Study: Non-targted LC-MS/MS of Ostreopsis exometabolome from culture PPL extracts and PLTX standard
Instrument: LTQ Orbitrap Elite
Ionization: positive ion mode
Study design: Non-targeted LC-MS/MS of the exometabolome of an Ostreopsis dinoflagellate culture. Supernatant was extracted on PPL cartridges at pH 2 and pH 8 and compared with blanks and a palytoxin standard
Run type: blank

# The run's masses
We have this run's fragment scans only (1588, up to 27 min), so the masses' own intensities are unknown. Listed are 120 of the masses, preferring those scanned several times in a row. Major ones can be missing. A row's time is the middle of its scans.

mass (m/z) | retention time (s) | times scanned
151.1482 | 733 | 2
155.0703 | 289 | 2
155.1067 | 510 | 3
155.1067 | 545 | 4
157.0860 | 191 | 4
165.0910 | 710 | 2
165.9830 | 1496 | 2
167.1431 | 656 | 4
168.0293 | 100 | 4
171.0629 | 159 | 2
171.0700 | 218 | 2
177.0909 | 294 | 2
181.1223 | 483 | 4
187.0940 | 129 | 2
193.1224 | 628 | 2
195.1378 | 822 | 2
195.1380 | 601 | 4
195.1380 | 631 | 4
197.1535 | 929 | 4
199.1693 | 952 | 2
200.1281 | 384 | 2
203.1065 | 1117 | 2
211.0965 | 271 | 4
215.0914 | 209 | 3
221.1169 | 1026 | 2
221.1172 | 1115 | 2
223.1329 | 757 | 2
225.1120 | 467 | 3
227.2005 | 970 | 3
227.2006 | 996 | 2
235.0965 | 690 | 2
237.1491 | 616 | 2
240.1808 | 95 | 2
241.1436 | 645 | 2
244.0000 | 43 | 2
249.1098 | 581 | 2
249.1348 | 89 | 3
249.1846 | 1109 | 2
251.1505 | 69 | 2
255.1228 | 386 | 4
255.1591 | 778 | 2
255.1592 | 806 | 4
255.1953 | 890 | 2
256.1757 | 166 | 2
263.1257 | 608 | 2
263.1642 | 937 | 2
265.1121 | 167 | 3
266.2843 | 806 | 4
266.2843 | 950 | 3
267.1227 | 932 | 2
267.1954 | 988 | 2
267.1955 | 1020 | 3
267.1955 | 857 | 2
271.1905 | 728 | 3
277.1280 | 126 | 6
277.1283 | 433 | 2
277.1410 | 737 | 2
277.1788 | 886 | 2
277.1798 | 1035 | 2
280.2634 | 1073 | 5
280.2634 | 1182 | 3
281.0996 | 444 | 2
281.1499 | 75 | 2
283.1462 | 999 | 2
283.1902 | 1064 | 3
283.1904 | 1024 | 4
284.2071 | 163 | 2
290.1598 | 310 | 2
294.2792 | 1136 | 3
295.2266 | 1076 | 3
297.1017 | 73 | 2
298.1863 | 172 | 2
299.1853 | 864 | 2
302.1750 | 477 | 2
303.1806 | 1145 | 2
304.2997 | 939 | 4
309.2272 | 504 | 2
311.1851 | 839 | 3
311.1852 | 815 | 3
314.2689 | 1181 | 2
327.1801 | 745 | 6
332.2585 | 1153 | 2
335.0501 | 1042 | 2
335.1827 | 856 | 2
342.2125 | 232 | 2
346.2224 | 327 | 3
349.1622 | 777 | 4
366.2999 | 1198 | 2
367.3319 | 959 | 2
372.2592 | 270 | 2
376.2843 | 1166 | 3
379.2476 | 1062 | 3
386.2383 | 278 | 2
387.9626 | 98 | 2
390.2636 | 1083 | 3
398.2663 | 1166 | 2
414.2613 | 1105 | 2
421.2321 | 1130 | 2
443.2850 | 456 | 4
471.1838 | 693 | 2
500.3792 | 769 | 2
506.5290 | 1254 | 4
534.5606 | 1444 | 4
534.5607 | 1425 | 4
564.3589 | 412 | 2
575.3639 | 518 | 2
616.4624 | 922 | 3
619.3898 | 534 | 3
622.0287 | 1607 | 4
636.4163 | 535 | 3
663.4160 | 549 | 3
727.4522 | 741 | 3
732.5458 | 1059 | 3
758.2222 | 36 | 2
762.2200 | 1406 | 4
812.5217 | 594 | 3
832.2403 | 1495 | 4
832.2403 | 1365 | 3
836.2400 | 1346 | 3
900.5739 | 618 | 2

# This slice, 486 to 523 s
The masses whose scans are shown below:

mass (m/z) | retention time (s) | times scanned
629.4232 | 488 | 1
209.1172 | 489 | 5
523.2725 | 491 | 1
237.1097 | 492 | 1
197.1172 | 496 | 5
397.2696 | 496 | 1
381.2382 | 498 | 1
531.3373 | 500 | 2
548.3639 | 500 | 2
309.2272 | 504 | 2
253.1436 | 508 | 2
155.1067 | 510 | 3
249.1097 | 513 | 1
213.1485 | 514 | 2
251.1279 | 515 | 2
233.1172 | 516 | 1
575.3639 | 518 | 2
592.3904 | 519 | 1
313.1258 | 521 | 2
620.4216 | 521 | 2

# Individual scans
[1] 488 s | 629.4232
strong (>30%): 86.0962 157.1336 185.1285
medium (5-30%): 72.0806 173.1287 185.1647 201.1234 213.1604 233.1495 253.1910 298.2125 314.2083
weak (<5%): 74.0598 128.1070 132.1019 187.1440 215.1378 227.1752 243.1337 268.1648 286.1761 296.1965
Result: Tentative composition C30H57N6O8+. Estimated probability 0.57.
Structure candidates for C30H56N6O8 [M+H]+, most likely first: CCC(C)C(NC(=O)C(NC(=O)C(CC(C)C)NC(=O)C(CO)NC(=O)C(C)NC(=O)C(N)CC(C)C)C(C)CC)C(=O)O (in silico), p=0.10 | something else, p=0.90
Peaks: 72.0806: C4H10N+ | 86.0962: C5H12N+ | 132.1019: C6H14NO2+ | 157.1336: C8H17N2O+ | 173.1287: C8H17N2O2+ | 185.1285: C9H17N2O2+ | 185.1647: C10H21N2O+ | 201.1234: C9H17N2O3+ | 253.1910: C14H25N2O2+ | 298.2125: C15H28N3O3+

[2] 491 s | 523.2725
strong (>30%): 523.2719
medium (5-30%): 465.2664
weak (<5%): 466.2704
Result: Tentative composition C22H44NaO12+. Estimated probability 0.54.

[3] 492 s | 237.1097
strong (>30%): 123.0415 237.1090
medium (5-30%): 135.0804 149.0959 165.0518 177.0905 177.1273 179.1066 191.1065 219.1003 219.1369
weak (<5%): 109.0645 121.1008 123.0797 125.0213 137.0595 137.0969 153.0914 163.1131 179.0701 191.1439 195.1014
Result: Ion C11H18NaO4+, likely [M+Na]+ of C11H18O4; structure open. Estimated probability 0.79.
Peaks: 123.0415: C5H8NaO2+ (loss of C6H10O2) | 135.0804: C9H11O+ | 149.0959: C10H13O+ | 165.0518: C7H10NaO3+ (loss of C4H8O) | 177.0905: C11H13O2+ | 179.1066: C11H15O2+ | 195.1014: C11H15O3+ | 237.1090: precursor

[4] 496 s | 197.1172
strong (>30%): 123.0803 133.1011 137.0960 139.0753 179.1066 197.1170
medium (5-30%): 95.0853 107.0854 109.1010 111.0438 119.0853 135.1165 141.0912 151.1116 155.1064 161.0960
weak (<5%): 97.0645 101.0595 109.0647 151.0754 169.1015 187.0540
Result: The ion is C11H17O3+. Estimated probability 0.99.
Peaks: 95.0853: C7H11+ (loss of C4H6O3) | 97.0645: C6H9O+ (loss of C5H8O2) | 107.0854: C8H11+ (loss of C3H6O3) | 109.1010: C8H13+ (loss of C3H4O3) | 111.0438: C6H7O2+ (loss of C5H10O) | 119.0853: C9H11+ (loss of C2H6O3) | 123.0803: C8H11O+ (loss of C3H6O2) | 133.1011: C10H13+ (loss of CH2O2 + H2O) | 135.1165: C10H15+ (loss of CH2O3) | 137.0960: C9H13O+ (loss of C2H4O2) | 139.0753: C8H11O2+ (loss of C3H6O) | 141.0912: C8H13O2+ (loss of C3H4O) | 151.1116: C10H15O+ (loss of CH2O2) | 155.1064: C9H15O2+ (loss of C2H2O) | 161.0960: C11H13O+ (loss of 2 H2O) | 179.1066: C11H15O2+ (loss of H2O) | 197.1170: precursor

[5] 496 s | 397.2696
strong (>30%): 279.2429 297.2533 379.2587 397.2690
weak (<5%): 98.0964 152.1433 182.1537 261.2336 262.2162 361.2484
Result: Tentative composition C21H37N2O5+. Estimated probability 0.57.
Peaks: 262.2162: C17H28NO+ (loss of C4H9NO4) | 279.2429: C17H31N2O+ (loss of C4H6O4) | 297.2533: C17H33N2O2+ (loss of C4H4O3) | 379.2587: C21H35N2O4+ (loss of H2O) | 397.2690: precursor

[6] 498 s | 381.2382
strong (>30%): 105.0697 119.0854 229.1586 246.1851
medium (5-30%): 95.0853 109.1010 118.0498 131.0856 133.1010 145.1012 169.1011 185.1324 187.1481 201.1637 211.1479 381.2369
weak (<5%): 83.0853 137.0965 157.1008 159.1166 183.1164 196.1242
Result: Formula only (level 4): C20H32N2O5, [M+H]+.
Peaks: 83.0853: C6H11+ | 95.0853: C7H11+ | 105.0697: C8H9+ | 109.1010: C8H13+ | 118.0498: C4H8NO3+ | 119.0854: C9H11+ | 131.0856: C10H11+ | 133.1010: C10H13+ | 145.1012: C11H13+ | 169.1011: C13H13+ | 183.1164: C14H15+ | 185.1324: C14H17+ (loss of C6H16N2O5) | 187.1481: C14H19+ (loss of C6H14N2O5) | 201.1637: C15H21+ (loss of C5H12N2O5) | 229.1586: C16H21O+ (loss of C4H12N2O4) | 246.1851: C16H24NO+ (loss of C4H9NO4) | 381.2369: precursor

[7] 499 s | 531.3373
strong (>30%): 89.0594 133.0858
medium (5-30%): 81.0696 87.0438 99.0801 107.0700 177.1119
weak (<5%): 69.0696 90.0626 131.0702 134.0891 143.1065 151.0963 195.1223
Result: The ion is C24H51O12+. Estimated probability 0.98. Class: Organooxygen compounds.
Peaks: 81.0696: C6H9+ | 87.0438: C4H7O2+ | 89.0594: C4H9O2+ | 99.0801: C6H11O+ | 107.0700: C4H11O3+ | 133.0858: C6H13O3+ | 151.0963: C6H15O4+ | 177.1119: C8H17O4+

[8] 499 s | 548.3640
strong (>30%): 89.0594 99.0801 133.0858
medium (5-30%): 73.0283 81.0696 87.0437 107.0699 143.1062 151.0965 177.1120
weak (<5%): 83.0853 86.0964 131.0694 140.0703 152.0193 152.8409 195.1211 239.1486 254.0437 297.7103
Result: Ion C24H54NO12+, likely [M+NH4]+ of C24H50O12; structure open. Estimated probability 0.96. Class: Organooxygen compounds.
Peaks: 73.0283: C3H5O2+ | 81.0696: C6H9+ | 87.0437: C4H7O2+ | 89.0594: C4H9O2+ | 99.0801: C6H11O+ | 107.0699: C4H11O3+ | 131.0694: C6H11O3+ | 133.0858: C6H13O3+ | 143.1062: C8H15O2+ | 151.0965: C6H15O4+ | 177.1120: C8H17O4+

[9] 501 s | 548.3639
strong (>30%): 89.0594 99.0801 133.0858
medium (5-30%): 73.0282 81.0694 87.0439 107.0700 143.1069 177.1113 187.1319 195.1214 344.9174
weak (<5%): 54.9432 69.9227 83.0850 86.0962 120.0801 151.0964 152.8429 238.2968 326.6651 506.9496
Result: Ion C24H54NO12+, likely [M+NH4]+ of C24H50O12; structure open. Estimated probability 0.96. Class: Organooxygen compounds.
Peaks: 73.0282: C3H5O2+ | 81.0694: C6H9+ | 87.0439: C4H7O2+ | 89.0594: C4H9O2+ | 99.0801: C6H11O+ | 107.0700: C4H11O3+ | 133.0858: C6H13O3+ | 143.1069: C8H15O2+ | 151.0964: C6H15O4+ | 177.1113: C8H17O4+ | 187.1319: C10H19O3+ | 195.1214: C8H19O5+

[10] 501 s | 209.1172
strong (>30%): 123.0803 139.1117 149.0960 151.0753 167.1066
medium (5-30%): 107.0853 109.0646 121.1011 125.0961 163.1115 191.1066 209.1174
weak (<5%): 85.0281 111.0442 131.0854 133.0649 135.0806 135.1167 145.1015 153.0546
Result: The ion is C12H17O3+. Estimated probability 1.00.
Peaks: 85.0281: C4H5O2+ (loss of C8H12O) | 107.0853: C8H11+ (loss of C4H6O3) | 109.0646: C7H9O+ (loss of C5H8O2) | 121.1011: C9H13+ (loss of C3H4O3) | 123.0803: C8H11O+ (loss of C4H6O2) | 125.0961: C8H13O+ (loss of C4H4O2) | 139.1117: C9H15O+ (loss of C3H2O2) | 149.0960: C10H13O+ (loss of C2H4O2) | 151.0753: C9H11O2+ (loss of C3H6O) | 153.0546: C8H9O3+ (loss of C4H8) | 163.1115: C11H15O+ (loss of CH2O2) | 167.1066: C10H15O2+ (loss of C2H2O) | 191.1066: C12H15O2+ (loss of H2O) | 209.1174: precursor

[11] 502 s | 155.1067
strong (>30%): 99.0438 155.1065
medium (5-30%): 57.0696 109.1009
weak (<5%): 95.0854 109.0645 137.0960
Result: The ion is C9H15O2+. Estimated probability 1.00.
Peaks: 57.0696: C4H9+ (loss of C5H6O2) | 99.0438: C5H7O2+ (loss of C4H8) | 109.0645: C7H9O+ (loss of C2H6O) | 109.1009: C8H13+ (loss of CH2O2) | 137.0960: C9H13O+ (loss of H2O) | 155.1065: precursor

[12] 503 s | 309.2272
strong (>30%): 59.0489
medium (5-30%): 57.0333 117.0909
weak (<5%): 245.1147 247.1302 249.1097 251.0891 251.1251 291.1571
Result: Tentatively PPG (5), CC(O)COC(C)COC(C)COC(C)COC(C)CO (C15H32O6, [M+H]+). A better scan would help confirm this. Estimated probability 0.50.
Structure candidates for C15H32O6 [M+H]+, most likely first: PPG (5), CC(O)COC(C)COC(C)COC(C)COC(C)CO, p=0.50 | CC(O)COC(C)COCC(C)OCC(C)OCC(C)O, p=0.08 | CC(O)COCC(C)OC(C)COCC(C)OC(C)CO, p=0.03 | something else, p=0.39
Peaks: 57.0333: C3H5O+ | 59.0489: C3H7O+ | 117.0909: C6H13O2+ (loss of C9H20O4)

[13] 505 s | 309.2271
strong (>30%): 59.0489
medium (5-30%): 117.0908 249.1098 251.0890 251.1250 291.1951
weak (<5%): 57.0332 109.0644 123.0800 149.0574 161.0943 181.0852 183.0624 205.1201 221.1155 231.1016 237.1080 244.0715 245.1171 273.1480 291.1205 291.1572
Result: Tentatively PPG (5), CC(O)COC(C)COC(C)COC(C)COC(C)CO (C15H32O6, [M+H]+). Estimated probability 0.54. Class: Organooxygen compounds.
Structure candidates for C15H32O6 [M+H]+, most likely first: PPG (5), CC(O)COC(C)COC(C)COC(C)COC(C)CO, p=0.54 | CC(O)COC(C)COCC(C)OCC(C)OCC(C)O, p=0.09 | CC(O)COCC(C)OC(C)COCC(C)OC(C)CO, p=0.03 | something else, p=0.34
Peaks: 57.0332: C3H5O+ | 59.0489: C3H7O+ | 117.0908: C6H13O2+ (loss of C9H20O4)

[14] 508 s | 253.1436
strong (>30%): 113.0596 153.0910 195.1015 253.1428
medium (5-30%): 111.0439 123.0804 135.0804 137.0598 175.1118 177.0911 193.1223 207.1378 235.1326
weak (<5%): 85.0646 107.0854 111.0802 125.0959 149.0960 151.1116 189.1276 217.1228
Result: The ion is C14H21O4+. Estimated probability 1.00.
Peaks: 107.0854: C8H11+ (loss of C6H10O4) | 111.0439: C6H7O2+ (loss of C8H14O2) | 113.0596: C6H9O2+ (loss of C8H12O2) | 123.0804: C8H11O+ (loss of C6H10O3) | 125.0959: C8H13O+ (loss of C6H8O3) | 135.0804: C9H11O+ (loss of C5H10O3) | 137.0598: C8H9O2+ (loss of C6H12O2) | 151.1116: C10H15O+ (loss of C4H6O3) | 153.0910: C9H13O2+ (loss of C5H8O2) | 175.1118: C12H15O+ (loss of C2H6O3) | 177.0911: C11H13O2+ (loss of C3H8O2) | 193.1223: C12H17O2+ (loss of C2H4O2) | 195.1015: C11H15O3+ (loss of C3H6O) | 207.1378: C13H19O2+ (loss of CH2O2) | 235.1326: C14H19O3+ (loss of H2O) | 253.1428: precursor

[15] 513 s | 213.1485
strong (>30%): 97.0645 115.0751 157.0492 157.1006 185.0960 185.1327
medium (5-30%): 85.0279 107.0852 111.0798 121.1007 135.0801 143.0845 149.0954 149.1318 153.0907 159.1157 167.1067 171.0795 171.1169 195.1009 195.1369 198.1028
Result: The ion is C12H21O3+. Estimated probability 0.97.
Peaks: 85.0279: C4H5O2+ (loss of C8H16O) | 97.0645: C6H9O+ (loss of C6H12O2) | 107.0852: C8H11+ (loss of C4H10O3) | 111.0798: C7H11O+ (loss of C5H10O2) | 115.0751: C6H11O2+ (loss of C6H10O) | 121.1007: C9H13+ (loss of C3H8O3) | 135.0801: C9H11O+ | 143.0845: C11H11+ | 149.0954: C10H13O+ | 149.1318: C11H17+ (loss of CH2O2 + H2O) | 153.0907: C9H13O2+ (loss of C3H8O) | 159.1157: C12H15+ (loss of 3 H2O) | 167.1067: C10H15O2+ (loss of C2H6O) | 195.1369: C12H19O2+ (loss of H2O)

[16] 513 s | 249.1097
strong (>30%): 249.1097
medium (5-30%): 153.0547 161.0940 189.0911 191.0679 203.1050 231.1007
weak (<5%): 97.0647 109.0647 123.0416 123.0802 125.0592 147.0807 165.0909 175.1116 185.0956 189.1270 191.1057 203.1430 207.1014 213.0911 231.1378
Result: Ion C12H18NaO4+, likely [M+Na]+ of C12H18O4; structure open. Estimated probability 0.93.
Peaks: 109.0647: C7H9O+ (loss of C5H9NaO3) | 123.0416: C5H8NaO2+ (loss of C7H10O2) | 123.0802: C8H11O+ (loss of C4H7NaO3) | 153.0547: C8H9O3+ (loss of C4H9NaO) | 161.0940: C9H14NaO+ (loss of C3H4O3) | 165.0909: C10H13O2+ (loss of C2H5NaO2) | 189.0911: C12H13O2+ | 191.0679: C9H12NaO3+ (loss of C3H6O) | 207.1014: C12H15O3+ | 249.1097: precursor

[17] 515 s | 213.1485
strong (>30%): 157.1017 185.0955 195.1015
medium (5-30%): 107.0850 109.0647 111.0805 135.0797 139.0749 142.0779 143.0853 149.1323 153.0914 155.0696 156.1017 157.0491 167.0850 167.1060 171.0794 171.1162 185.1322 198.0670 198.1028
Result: Tentative composition C12H21O3+.

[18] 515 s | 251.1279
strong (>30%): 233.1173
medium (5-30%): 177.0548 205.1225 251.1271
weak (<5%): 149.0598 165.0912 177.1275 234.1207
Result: Ion C14H19O4+, likely [M+H]+ of C14H18O4; structure open. Estimated probability 0.93. Class: Organooxygen compounds.
Structure candidates for C14H18O4 [M+H]+, most likely first: 5-(4-methoxy-3-methylphenyl)-3-methyl-5-oxopentanoic acid, COc1ccc(C(=O)CC(C)CC(=O)O)cc1C, p=0.05 | 5-(4-methoxy-2-methylphenyl)-3-methyl-5-oxopentanoic acid, COc1ccc(C(=O)CC(C)CC(=O)O)c(C)c1, p=0.03 | 5-(3-methoxy-4-methylphenyl)-3-methyl-5-oxopentanoic acid, COc1cc(C(=O)CC(C)CC(=O)O)ccc1C, p=0.03 | something else, p=0.89
Peaks: 149.0598: C9H9O2+ (loss of C5H10O2) | 177.0548: C10H9O3+ (loss of C4H10O) | 205.1225: C13H17O2+ (loss of CH2O2) | 233.1173: C14H17O3+ (loss of H2O) | 251.1271: precursor

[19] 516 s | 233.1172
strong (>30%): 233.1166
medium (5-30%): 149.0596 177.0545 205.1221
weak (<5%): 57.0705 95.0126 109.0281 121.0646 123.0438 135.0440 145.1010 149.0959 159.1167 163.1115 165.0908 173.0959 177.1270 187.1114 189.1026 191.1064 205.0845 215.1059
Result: Comes out with scan 18, and the two masses fit one molecule, C14H18O4, as [M+H]+ there and [M+H-H2O]+ here. So this ion is probably C14H17O3+.
Peaks: 57.0705: C4H9+ (loss of C10H8O3) | 121.0646: C8H9O+ (loss of C6H8O2) | 123.0438: C7H7O2+ (loss of C7H10O) | 135.0440: C8H7O2+ (loss of C6H10O) | 145.1010: C11H13+ (loss of C3H4O3) | 149.0596: C9H9O2+ (loss of C5H8O) | 159.1167: C12H15+ (loss of C2H2O3) | 163.1115: C11H15O+ (loss of C3H2O2) | 165.0908: C10H13O2+ (loss of C4H4O) | 173.0959: C12H13O+ (loss of C2H4O2) | 177.0545: C10H9O3+ (loss of C4H8) | 177.1270: C12H17O+ (loss of C2O2) | 187.1114: C13H15O+ (loss of CH2O2) | 191.1064: C12H15O2+ (loss of C2H2O) | 205.0845: C12H13O3+ (loss of C2H4) | 205.1221: C13H17O2+ (loss of CO) | 215.1059: C14H15O2+ (loss of H2O) | 233.1166: precursor

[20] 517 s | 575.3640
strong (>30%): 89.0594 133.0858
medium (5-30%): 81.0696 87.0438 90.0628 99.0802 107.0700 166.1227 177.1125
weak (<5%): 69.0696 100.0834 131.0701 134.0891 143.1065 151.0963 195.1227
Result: Tentatively OCCOCCOCCOCCOCCOCCCCOCCOCCOCCOCCOCCOCCO or a related isomer (C26H54O13, [M+H]+). Estimated probability 0.50. Class: Organooxygen compounds.
Peaks: 81.0696: C6H9+ | 87.0438: C4H7O2+ | 89.0594: C4H9O2+ | 99.0802: C6H11O+ | 107.0700: C4H11O3+ | 133.0858: C6H13O3+ | 177.1125: C8H17O4+

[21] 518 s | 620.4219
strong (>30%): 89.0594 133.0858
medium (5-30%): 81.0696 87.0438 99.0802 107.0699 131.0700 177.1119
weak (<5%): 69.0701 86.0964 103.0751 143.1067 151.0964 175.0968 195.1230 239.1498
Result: Ion C28H62NO13+, likely [M+NH4]+ of C28H58O13; structure open. Estimated probability 0.92. Class: Organooxygen compounds.
Structure candidates for C28H58O13 [M+NH4]+, most likely first: CCCCOCCOCCOCCOCCOCCOCCOCCOCCOCCOCCOCCOCCO, p=0.10 | OCCOCCOCCOCCOCCOCCCCOCCCCOCCOCCOCCOCCOCCO, p=0.04 | something else, p=0.86
Peaks: 81.0696: C6H9+ | 87.0438: C4H7O2+ | 89.0594: C4H9O2+ | 99.0802: C6H11O+ | 107.0699: C4H11O3+ | 131.0700: C6H11O3+ | 133.0858: C6H13O3+ | 143.1067: C8H15O2+ | 177.1119: C8H17O4+

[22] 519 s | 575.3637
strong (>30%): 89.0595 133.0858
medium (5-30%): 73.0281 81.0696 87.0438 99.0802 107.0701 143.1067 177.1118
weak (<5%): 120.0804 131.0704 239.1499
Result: Tentative composition C26H55O13+. Estimated probability 0.81. Class: Organooxygen compounds.
Peaks: 73.0281: C3H5O2+ | 81.0696: C6H9+ | 87.0438: C4H7O2+ | 89.0595: C4H9O2+ | 99.0802: C6H11O+ | 107.0701: C4H11O3+ | 131.0704: C6H11O3+ | 133.0858: C6H13O3+ | 143.1067: C8H15O2+ | 177.1118: C8H17O4+

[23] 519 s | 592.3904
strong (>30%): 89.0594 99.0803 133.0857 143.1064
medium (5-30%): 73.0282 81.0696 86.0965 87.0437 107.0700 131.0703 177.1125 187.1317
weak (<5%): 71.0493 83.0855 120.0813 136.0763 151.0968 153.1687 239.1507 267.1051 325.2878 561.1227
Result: Comes out with scan 20, and together they fit one molecule, C26H54O13, as [M+H]+ there and [M+NH4]+ here. The ion is then C26H58NO13+.
Peaks: 71.0493: C4H7O+ | 73.0282: C3H5O2+ | 81.0696: C6H9+ | 83.0855: C6H11+ | 87.0437: C4H7O2+ | 89.0594: C4H9O2+ | 99.0803: C6H11O+ | 107.0700: C4H11O3+ | 131.0703: C6H11O3+ | 133.0857: C6H13O3+ | 143.1064: C8H15O2+ | 177.1125: C8H17O4+ | 187.1317: C10H19O3+

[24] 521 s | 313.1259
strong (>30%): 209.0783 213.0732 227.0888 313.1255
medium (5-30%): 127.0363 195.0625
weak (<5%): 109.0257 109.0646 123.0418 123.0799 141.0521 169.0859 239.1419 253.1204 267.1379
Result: Ion C13H22NaO7+, likely [M+Na]+ of C13H22O7; structure open. Estimated probability 0.97.
Structure candidates for C13H22O7 [M+Na]+, most likely first: COC(=O)CC(C)OC(=O)CC(C)OC(=O)CC(C)O, p=0.13 | something else, p=0.87
Peaks: 127.0363: C4H8NaO3+ (loss of C9H14O4) | 141.0521: C5H10NaO3+ (loss of C8H12O4) | 169.0859: C9H13O3+ (loss of C4H9NaO4) | 195.0625: C8H12NaO4+ (loss of C5H10O3) | 209.0783: C9H14NaO4+ (loss of C4H8O3) | 213.0732: C8H14NaO5+ (loss of C5H8O2) | 227.0888: C9H16NaO5+ (loss of C4H6O2) | 313.1255: precursor

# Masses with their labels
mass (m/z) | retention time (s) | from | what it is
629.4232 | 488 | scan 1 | tentatively C30H57N6O8+
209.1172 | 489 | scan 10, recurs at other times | C12H17O3+ (perhaps background, or a peak's tail)
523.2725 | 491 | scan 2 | tentatively C22H44NaO12+
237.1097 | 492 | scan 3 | probably C11H18O4 [M+Na]+
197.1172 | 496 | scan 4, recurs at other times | C11H17O3+ (perhaps background, or a peak's tail)
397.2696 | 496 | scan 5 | tentatively C21H37N2O5+
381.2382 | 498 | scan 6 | probably C20H32N2O5 [M+H]+
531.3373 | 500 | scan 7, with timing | probably [M+H]+ of the molecule that gives 548.3639 (C24H50O12), in a PEG-type series, so probably a contaminant
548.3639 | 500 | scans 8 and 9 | probably C24H50O12 [M+NH4]+, in a PEG-type series, so probably a contaminant
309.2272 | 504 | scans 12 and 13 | tentatively PPG (5), C15H32O6 [M+H]+, usually a lab contaminant
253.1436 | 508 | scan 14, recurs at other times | C14H21O4+ (perhaps background, or a peak's tail)
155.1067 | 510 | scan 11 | C9H15O2+
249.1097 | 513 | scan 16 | probably C12H18O4 [M+Na]+
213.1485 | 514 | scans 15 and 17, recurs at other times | C12H21O3+ (perhaps background, or a peak's tail)
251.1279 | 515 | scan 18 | probably C14H18O4 [M+H]+
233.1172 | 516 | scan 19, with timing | probably [M+H-H2O]+ of the molecule that gives 251.1279 (C14H18O4)
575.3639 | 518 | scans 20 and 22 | tentatively OCCOCCOCCOCCOCCOCCCCOCCOCCOCCOCCOCCOCCO or an isomer, C26H54O13 [M+H]+, usually a lab contaminant
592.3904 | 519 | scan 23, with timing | probably [M+NH4]+ of the molecule that gives 575.3639 (tentatively OCCOCCOCCOCCOCCOCCCCOCCOCCOCCOCCOCCOCCO or an isomer), usually a lab contaminant
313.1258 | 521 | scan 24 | probably C13H22O7 [M+Na]+
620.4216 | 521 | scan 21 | probably C28H58O13 [M+NH4]+

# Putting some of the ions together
- At 500 s, 2 masses probably come from one molecule, C24H50O12, in a PEG-type series, so probably a contaminant: 548.3639 [M+NH4]+ and 531.3373 [M+H]+.
- At 515 s, 2 masses probably come from one molecule, C14H18O4: 251.1279 [M+H]+ and 233.1172 [M+H-H2O]+.
- At 518 s, 2 masses probably come from one molecule, tentatively OCCOCCOCCOCCOCCOCCCCOCCOCCOCCOCCOCCOCCO or an isomer (C26H54O13), usually a lab contaminant: 575.3639 [M+H]+ and 592.3904 [M+NH4]+.